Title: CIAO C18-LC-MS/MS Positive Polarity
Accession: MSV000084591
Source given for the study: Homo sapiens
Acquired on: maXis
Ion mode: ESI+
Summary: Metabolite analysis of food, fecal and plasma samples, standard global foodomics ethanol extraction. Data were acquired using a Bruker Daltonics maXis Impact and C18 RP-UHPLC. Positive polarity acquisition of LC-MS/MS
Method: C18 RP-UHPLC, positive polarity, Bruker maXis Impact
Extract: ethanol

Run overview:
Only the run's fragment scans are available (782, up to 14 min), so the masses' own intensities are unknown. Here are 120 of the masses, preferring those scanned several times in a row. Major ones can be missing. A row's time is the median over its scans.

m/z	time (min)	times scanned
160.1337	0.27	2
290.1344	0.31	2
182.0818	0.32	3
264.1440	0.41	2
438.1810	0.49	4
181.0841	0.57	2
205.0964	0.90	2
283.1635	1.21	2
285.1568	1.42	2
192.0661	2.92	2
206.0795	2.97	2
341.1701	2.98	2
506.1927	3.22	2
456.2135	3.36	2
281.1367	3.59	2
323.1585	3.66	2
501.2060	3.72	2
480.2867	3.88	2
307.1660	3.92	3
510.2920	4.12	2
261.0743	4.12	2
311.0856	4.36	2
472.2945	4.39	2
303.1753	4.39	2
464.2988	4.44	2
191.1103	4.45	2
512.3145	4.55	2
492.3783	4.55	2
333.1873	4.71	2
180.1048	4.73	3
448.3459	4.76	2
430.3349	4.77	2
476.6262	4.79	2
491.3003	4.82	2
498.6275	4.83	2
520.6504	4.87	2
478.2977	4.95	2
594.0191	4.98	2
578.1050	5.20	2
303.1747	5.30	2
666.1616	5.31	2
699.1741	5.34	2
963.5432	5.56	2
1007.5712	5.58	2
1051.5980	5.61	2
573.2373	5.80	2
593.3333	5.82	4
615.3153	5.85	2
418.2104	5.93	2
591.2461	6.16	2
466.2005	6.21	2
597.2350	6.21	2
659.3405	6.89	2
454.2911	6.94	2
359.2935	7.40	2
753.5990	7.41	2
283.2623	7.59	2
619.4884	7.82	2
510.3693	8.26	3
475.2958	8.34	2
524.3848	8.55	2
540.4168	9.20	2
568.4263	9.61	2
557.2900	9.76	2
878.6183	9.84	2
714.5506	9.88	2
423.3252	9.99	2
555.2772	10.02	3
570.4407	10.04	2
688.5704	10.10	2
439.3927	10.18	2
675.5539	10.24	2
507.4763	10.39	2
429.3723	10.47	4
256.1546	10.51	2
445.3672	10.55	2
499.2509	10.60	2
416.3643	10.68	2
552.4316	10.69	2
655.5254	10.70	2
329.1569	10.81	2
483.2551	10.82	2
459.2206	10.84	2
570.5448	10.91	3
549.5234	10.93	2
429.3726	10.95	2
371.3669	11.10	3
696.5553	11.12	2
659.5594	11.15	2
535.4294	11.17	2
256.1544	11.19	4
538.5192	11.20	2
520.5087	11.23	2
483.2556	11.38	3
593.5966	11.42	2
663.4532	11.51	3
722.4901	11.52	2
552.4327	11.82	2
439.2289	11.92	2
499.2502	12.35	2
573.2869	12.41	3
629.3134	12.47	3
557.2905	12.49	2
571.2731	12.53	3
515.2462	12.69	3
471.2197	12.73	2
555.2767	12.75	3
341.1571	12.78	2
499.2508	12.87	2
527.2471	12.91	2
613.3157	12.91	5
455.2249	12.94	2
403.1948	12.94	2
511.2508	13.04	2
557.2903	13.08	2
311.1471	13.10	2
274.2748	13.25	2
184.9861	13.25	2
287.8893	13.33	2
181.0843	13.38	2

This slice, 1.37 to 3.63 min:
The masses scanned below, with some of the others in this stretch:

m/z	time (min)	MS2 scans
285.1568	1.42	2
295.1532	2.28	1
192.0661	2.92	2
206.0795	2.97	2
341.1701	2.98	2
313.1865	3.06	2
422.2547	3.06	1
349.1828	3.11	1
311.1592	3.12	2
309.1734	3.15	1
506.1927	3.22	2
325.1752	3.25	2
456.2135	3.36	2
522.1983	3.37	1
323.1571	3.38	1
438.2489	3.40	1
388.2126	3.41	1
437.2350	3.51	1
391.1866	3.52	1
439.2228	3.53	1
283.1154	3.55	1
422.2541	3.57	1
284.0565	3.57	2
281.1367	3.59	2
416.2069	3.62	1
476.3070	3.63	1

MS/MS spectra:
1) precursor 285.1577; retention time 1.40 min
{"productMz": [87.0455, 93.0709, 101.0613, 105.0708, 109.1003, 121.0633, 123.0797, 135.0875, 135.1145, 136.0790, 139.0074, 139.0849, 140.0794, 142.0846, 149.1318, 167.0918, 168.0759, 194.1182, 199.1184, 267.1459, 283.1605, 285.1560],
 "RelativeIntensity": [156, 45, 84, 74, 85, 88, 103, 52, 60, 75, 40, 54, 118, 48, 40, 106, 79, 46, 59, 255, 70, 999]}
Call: Neutral losses: H2O to 267.1459. Small ions: 101.0613 C5H9O2+, 93.0709 C7H9+, 87.0455 C4H7O2+. No formula scored well. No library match.

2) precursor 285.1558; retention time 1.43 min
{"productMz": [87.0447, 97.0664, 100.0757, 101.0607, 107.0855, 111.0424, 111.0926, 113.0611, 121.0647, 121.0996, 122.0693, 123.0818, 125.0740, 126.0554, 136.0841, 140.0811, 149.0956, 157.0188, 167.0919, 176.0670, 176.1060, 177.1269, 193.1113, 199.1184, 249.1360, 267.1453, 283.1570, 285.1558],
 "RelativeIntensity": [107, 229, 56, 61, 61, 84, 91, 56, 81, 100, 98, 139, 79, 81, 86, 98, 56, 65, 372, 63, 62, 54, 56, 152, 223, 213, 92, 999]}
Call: Neutral losses: H2O to 267.1453, 2 H2O to 249.1360. Tentative formulas, best first: C12H21N4O4+, score 0.73. If right, neutral C12H20N4O4, [M+H]+. If C12H21N4O4+: assigned ions: 267.1453 C12H19N4O3+, 249.1360 C12H17N4O2+, 199.1184 C8H15N4O2+, 176.1060 C11H14NO+, 176.0670 C5H10N3O4+, 167.0919 C7H11N4O+, 149.0956 C10H13O+, 140.0811 C6H10N3O+, 126.0554 C6H8NO2+, 121.0996 C9H13+, 121.0647 C8H9O+, 113.0611 C6H9O2+, 111.0926 C6H11N2+, 107.0855 C8H11+, 101.0607 C5H9O2+, 100.0757 C5H10NO+, 97.0664 C6H9O+, 87.0447 C4H7O2+. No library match.

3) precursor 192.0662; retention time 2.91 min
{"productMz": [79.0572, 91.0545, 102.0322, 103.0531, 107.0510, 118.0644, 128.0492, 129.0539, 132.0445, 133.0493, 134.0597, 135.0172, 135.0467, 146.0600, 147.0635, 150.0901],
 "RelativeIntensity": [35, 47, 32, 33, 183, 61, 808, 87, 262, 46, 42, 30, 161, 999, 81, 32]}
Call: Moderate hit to (2-oxo-2,3-dihydro-1H-indol-3-yl)acetic acid, O=C(O)CC1C(O)=Nc2ccccc21; C10H9NO3 as [M+H]+. The formula is firmer than the structure. Class: Organoheterocyclic compounds > Indoles and derivatives.
Annotated peaks:
  91.0545 = C7H7+
  118.0644 = C8H8N+ (loss of C2H2O3)
  128.0492 = C9H6N+ (loss of CH2O2 + H2O)
  132.0445 = C8H6NO+ (loss of C2H4O2)
  146.0600 = C9H8NO+ (loss of CH2O2)

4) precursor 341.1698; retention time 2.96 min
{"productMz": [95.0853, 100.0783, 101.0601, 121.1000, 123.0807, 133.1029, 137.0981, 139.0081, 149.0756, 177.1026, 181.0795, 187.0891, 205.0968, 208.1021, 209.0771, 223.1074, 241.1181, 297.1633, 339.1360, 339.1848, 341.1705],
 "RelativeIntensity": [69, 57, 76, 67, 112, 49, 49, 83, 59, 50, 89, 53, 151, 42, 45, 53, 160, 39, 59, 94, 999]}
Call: Ion C16H25N2O6+, likely [M+H]+ of C16H24N2O6; structure open. This scan alone may not settle the call.
Annotated peaks:
  95.0853 = C7H11+
  101.0601 = C5H9O2+
  121.1000 = C9H13+
  133.1029 = C10H13+
  177.1026 = C10H13N2O+
  205.0968 = C11H13N2O2+
  209.0771 = C6H13N2O6+
  223.1074 = C11H15N2O3+
  241.1181 = C11H17N2O4+
  341.1705 = C16H25N2O6+ precursor

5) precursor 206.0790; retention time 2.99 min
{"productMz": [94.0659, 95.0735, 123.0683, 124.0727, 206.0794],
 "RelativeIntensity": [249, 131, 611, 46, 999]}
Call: Small ions: 94.0659 C6H8N+. Tentative formulas, best first: C11H12NO3+, score 0.26. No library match.

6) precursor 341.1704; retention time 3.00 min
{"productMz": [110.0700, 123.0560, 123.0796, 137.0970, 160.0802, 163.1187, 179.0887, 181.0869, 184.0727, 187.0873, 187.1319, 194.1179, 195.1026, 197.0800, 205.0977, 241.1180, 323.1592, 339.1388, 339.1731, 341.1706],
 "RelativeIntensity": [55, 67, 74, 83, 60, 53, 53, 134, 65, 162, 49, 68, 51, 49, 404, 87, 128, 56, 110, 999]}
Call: Ion C16H25N2O6+, likely [M+H]+ of C16H24N2O6; structure open. This scan alone may not settle the call.
Annotated peaks:
  123.0560 = C6H7N2O+
  137.0970 = C9H13O+
  181.0869 = C10H13O3+
  187.0873 = C11H11N2O+
  187.1319 = C10H19O3+
  194.1179 = C11H16NO2+
  195.1026 = C11H15O3+
  197.0800 = C10H13O4+
  205.0977 = C11H13N2O2+
  241.1180 = C11H17N2O4+
  323.1592 = C16H23N2O5+ (loss of H2O)
  341.1706 = C16H25N2O6+ precursor

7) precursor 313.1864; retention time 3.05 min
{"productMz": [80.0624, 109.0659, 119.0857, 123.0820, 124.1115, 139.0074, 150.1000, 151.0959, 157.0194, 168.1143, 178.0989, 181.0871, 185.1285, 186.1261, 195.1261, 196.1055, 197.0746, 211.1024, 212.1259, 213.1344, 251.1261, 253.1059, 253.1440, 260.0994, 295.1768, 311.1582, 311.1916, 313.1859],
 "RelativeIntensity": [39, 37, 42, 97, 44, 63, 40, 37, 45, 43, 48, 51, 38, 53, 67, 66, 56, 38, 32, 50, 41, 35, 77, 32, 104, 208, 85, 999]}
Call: Neutral losses: H2O to 295.1768. No formula scored well. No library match.

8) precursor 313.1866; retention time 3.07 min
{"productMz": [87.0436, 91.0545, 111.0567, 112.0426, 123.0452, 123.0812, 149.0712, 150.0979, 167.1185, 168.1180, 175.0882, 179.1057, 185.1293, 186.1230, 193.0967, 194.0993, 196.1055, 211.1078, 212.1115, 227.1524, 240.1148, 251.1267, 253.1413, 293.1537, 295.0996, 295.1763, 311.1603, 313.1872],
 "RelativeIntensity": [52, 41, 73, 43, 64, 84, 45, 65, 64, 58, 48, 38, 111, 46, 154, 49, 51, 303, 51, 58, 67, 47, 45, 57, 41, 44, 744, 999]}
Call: Small ions: 111.0567 C5H7N2O+, 91.0545 C7H7+, 87.0436 C4H7O2+. No formula scored well. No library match.

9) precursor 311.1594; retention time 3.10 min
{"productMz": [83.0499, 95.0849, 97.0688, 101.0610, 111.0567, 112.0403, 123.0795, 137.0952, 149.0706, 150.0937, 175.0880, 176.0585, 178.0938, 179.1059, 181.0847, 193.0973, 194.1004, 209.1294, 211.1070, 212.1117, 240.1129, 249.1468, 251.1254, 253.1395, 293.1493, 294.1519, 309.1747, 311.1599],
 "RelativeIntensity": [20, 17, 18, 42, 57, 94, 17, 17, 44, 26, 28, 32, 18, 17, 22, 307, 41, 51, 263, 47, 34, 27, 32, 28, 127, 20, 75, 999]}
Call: Tentative composition C15H23N2O5+.
Annotated peaks:
  83.0499 = C5H7O+
  95.0849 = C7H11+
  101.0610 = C5H9O2+
  111.0567 = C5H7N2O+
  112.0403 = C5H6NO2+
  137.0952 = C9H13O+
  149.0706 = C8H9N2O+
  175.0880 = C10H11N2O+
  179.1059 = C11H15O2+
  181.0847 = C10H13O3+
  193.0973 = C10H13N2O2+
  209.1294 = C11H17N2O2+
  211.1070 = C10H15N2O3+
  251.1254 = C14H19O4+ (loss of CH4N2O)
  293.1493 = C15H21N2O4+ (loss of H2O)
  311.1599 = C15H23N2O5+ precursor

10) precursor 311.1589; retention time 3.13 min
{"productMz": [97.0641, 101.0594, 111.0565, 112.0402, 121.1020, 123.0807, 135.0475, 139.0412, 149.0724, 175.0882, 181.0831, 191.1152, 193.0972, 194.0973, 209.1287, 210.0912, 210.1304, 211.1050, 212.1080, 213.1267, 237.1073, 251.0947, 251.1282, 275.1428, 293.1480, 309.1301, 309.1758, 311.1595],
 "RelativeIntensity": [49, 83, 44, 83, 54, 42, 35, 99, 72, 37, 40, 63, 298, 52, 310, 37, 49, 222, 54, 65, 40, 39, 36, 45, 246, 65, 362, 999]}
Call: Tentative composition C15H23N2O5+.
Annotated peaks:
  97.0641 = C6H9O+
  101.0594 = C5H9O2+
  111.0565 = C5H7N2O+
  112.0402 = C5H6NO2+
  121.1020 = C9H13+
  149.0724 = C8H9N2O+
  175.0882 = C10H11N2O+
  181.0831 = C5H13N2O5+
  193.0972 = C10H13N2O2+
  194.0973 = C14H12N+
  209.1287 = C11H17N2O2+
  210.0912 = C14H12NO+
  251.1282 = C14H19O4+ (loss of CH4N2O)
  293.1480 = C15H21N2O4+ (loss of H2O)
  311.1595 = C15H23N2O5+ precursor

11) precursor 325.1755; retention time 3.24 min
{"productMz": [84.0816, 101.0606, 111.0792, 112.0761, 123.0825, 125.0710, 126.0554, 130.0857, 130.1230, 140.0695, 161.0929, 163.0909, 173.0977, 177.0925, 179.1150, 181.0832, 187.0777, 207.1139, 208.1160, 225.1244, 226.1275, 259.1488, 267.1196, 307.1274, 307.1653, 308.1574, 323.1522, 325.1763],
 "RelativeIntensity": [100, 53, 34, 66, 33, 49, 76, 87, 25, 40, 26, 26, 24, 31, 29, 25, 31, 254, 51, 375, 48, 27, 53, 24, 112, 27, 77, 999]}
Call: Tentative composition C16H25N2O5+. This scan alone may not settle the call.
Annotated peaks:
  84.0816 = C5H10N+
  101.0606 = C5H9O2+
  111.0792 = C7H11O+
  112.0761 = C6H10NO+
  125.0710 = C6H9N2O+
  126.0554 = C6H8NO2+
  130.0857 = C6H12NO2+
  130.1230 = C7H16NO+
  140.0695 = C7H10NO2+
  161.0929 = C6H13N2O3+
  173.0977 = C12H13O+
  177.0925 = C11H13O2+
  181.0832 = C5H13N2O5+
  207.1139 = C11H15N2O2+
  225.1244 = C11H17N2O3+
  267.1196 = C14H19O5+ (loss of C2H6N2)
  307.1653 = C16H23N2O4+ (loss of H2O)
  325.1763 = C16H25N2O5+ precursor

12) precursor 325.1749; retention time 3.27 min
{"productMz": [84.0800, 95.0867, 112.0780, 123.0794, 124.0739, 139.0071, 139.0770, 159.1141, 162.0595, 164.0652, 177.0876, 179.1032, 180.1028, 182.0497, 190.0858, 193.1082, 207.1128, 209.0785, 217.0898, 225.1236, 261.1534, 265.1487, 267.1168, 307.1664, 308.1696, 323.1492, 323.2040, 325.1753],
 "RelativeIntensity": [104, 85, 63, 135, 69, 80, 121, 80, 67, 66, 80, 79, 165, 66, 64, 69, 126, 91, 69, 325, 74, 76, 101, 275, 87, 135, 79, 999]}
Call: Tentative composition C16H25N2O5+. This scan alone may not settle the call.
Annotated peaks:
  84.0800 = C5H10N+
  95.0867 = C7H11+
  124.0739 = C7H10NO+
  139.0770 = C8H11O2+
  159.1141 = C7H15N2O2+
  177.0876 = C6H13N2O4+
  179.1032 = C6H15N2O4+
  180.1028 = C10H14NO2+
  190.0858 = C11H12NO2+
  193.1082 = C8H17O5+
  207.1128 = C11H15N2O2+
  209.0785 = C11H13O4+
  225.1236 = C11H17N2O3+
  307.1664 = C16H23N2O4+ (loss of H2O)
  325.1753 = C16H25N2O5+ precursor

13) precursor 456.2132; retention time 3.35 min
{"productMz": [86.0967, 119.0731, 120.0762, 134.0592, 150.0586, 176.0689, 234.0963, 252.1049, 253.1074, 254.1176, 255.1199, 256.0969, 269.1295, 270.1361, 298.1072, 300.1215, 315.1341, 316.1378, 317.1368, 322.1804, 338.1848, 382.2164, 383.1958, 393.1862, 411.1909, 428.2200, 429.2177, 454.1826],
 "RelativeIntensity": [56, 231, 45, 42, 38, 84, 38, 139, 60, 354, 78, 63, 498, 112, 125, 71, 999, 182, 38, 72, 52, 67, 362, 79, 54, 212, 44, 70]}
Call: Tentatively Renieramide, CC(C)CC1NC(=O)C(N)Cc2ccc(O)c(c2)Oc2ccc(cc2)CC(C(=O)O)NC1=O or a related isomer (C24H29N3O6, [M+H]+). Class: Carboxylic acids and derivatives.
Candidates for C24H29N3O6 [M+H]+, with the chance of each:
  Renieramide, CC(C)CC1NC(=O)C(N)Cc2ccc(O)c(c2)Oc2ccc(cc2)CC(C(=O)O)NC1=O: 35%
  CCC(C)C1NC(=O)C(N)Cc2ccc(O)c(c2)Oc2ccc(cc2)CC(C(=O)O)NC1=O (in silico): 7%
  none of these: 58%
Annotated peaks:
  86.0967 = C5H12N+
  134.0592 = C8H8NO+
  176.0689 = C10H10NO2+
  254.1176 = C16H16NO2+
  256.0969 = C15H14NO3+
  298.1072 = C17H16NO4+
  315.1341 = C17H19N2O4+
  322.1804 = C21H24NO2+
  338.1848 = C20H24N3O2+
  382.2164 = C22H28N3O3+ (loss of C2H2O3)
  383.1958 = C22H27N2O4+ (loss of C2H3NO2)
  411.1909 = C23H27N2O5+ (loss of CH3NO)
  428.2200 = C23H30N3O5+ (loss of CO)

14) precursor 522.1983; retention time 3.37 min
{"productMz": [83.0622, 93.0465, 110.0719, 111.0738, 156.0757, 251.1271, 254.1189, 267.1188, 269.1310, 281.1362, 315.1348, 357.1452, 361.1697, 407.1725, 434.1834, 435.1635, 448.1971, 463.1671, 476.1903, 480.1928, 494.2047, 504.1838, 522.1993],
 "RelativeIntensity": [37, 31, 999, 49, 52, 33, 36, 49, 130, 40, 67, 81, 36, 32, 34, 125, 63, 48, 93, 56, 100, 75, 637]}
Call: No formula scored well. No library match.

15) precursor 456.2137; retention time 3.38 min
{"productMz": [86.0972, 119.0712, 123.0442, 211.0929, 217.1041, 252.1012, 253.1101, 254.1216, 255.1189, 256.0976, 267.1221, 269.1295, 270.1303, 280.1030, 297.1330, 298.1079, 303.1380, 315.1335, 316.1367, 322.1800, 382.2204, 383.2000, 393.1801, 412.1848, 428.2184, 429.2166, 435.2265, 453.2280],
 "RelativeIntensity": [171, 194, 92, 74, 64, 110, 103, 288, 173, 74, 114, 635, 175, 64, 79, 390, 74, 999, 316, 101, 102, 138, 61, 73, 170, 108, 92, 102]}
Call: Tentatively Renieramide, CC(C)CC1NC(=O)C(N)Cc2ccc(O)c(c2)Oc2ccc(cc2)CC(C(=O)O)NC1=O or a related isomer (C24H29N3O6, [M+H]+). Class: Carboxylic acids and derivatives.
Candidates for C24H29N3O6 [M+H]+, with the chance of each:
  Renieramide, CC(C)CC1NC(=O)C(N)Cc2ccc(O)c(c2)Oc2ccc(cc2)CC(C(=O)O)NC1=O: 35%
  CCC(C)C1NC(=O)C(N)Cc2ccc(O)c(c2)Oc2ccc(cc2)CC(C(=O)O)NC1=O (in silico): 7%
  none of these: 58%
Annotated peaks:
  86.0972 = C5H12N+
  119.0712 = C5H11O3+
  211.0929 = C6H15N2O6+
  252.1012 = C16H14NO2+
  256.0976 = C15H14NO3+
  267.1221 = C14H19O5+
  297.1330 = C15H21O6+
  298.1079 = C17H16NO4+
  303.1380 = C21H19O2+
  315.1335 = C17H19N2O4+
  322.1800 = C21H24NO2+
  383.2000 = C22H27N2O4+ (loss of C2H3NO2)
  393.1801 = C23H25N2O4+ (loss of CH5NO2)
  412.1848 = C22H26N3O5+ (loss of C2H4O)
  428.2184 = C23H30N3O5+ (loss of CO)

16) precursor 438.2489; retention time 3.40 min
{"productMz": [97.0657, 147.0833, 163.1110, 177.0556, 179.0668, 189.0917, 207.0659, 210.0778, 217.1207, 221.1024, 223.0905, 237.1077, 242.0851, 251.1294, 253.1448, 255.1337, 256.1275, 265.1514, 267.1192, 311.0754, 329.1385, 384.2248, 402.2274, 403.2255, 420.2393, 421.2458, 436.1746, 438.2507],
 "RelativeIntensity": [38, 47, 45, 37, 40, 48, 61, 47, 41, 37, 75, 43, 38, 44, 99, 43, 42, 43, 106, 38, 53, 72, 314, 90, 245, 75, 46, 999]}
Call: Neutral losses: H2O to 420.2393, 2 H2O to 402.2274. No formula scored well. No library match.

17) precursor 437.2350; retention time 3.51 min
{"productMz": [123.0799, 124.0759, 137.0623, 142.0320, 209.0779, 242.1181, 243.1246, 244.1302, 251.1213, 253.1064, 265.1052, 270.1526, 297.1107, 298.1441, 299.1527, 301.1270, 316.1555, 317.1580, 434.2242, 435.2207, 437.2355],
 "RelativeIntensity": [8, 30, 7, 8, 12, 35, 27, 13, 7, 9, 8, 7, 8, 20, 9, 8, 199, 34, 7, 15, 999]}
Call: The ion is C18H38NaO10+. This ion alone may not settle the call.

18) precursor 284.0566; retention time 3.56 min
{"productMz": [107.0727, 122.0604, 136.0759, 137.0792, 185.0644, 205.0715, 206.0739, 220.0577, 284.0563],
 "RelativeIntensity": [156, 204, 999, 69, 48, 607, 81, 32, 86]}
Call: Tentatively Cc1c(OCC(F)(F)F)ccnc1CS(C)(=O)=O (C10H12F3NO3S, [M+H]+). Class: Pyridines and derivatives.
Candidates for C10H12F3NO3S [M+H]+, with the chance of each:
  Cc1c(OCC(F)(F)F)ccnc1CS(C)(=O)=O: 55%
  Cc1c(OCC(F)(F)F)ccnc1CS(=O)CO: 8%
  none of these: 37%

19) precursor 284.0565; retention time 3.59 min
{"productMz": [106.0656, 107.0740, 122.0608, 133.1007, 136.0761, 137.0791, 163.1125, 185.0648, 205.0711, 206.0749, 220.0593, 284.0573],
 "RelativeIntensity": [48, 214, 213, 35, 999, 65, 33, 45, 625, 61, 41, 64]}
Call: Tentatively Cc1c(OCC(F)(F)F)ccnc1CS(C)(=O)=O (C10H12F3NO3S, [M+H]+). Class: Pyridines and derivatives.
Candidates for C10H12F3NO3S [M+H]+, with the chance of each:
  Cc1c(OCC(F)(F)F)ccnc1CS(C)(=O)=O: 53%
  Cc1c(OCC(F)(F)F)ccnc1CS(=O)CO: 8%
  none of these: 39%

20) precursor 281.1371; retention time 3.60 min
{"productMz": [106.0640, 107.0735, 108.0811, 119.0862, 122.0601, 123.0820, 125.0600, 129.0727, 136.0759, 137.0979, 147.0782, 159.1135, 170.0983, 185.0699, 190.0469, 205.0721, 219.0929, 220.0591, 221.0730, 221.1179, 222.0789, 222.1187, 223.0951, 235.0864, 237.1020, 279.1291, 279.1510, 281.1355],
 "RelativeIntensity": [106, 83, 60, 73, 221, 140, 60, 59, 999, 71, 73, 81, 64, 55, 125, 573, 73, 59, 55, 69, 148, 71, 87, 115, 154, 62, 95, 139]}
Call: Small ions: 108.0811 C7H10N+. No formula scored well. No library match.

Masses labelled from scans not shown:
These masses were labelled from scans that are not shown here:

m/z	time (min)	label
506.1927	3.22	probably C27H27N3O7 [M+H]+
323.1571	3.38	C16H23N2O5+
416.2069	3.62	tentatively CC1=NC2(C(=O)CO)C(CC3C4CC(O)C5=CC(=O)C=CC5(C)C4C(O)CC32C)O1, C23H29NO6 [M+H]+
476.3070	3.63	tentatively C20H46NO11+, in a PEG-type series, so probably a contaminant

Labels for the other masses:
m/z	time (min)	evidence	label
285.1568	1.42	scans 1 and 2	unlabelled
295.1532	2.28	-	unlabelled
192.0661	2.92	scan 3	tentatively (2-oxo-2,3-dihydro-1H-indol-3-yl)acetic acid or an isomer, C10H9NO3 [M+H]+
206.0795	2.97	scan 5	unlabelled
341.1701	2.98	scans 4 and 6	probably C16H24N2O6 [M+H]+
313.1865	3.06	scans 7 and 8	unlabelled
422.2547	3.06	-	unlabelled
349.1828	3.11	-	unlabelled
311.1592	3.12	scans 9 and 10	tentatively C15H23N2O5+
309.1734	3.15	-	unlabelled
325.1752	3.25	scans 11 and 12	tentatively C16H25N2O5+
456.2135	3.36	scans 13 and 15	tentatively Renieramide or an isomer, C24H29N3O6 [M+H]+
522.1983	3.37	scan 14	unlabelled
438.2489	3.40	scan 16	unlabelled
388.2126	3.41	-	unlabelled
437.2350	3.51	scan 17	probably C18H38NaO10+
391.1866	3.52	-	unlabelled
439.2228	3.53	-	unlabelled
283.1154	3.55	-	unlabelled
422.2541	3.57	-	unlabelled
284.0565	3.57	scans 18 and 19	tentatively Cc1c(OCC(F)(F)F)ccnc1CS(C)(=O)=O, C10H12F3NO3S [M+H]+
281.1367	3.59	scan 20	unlabelled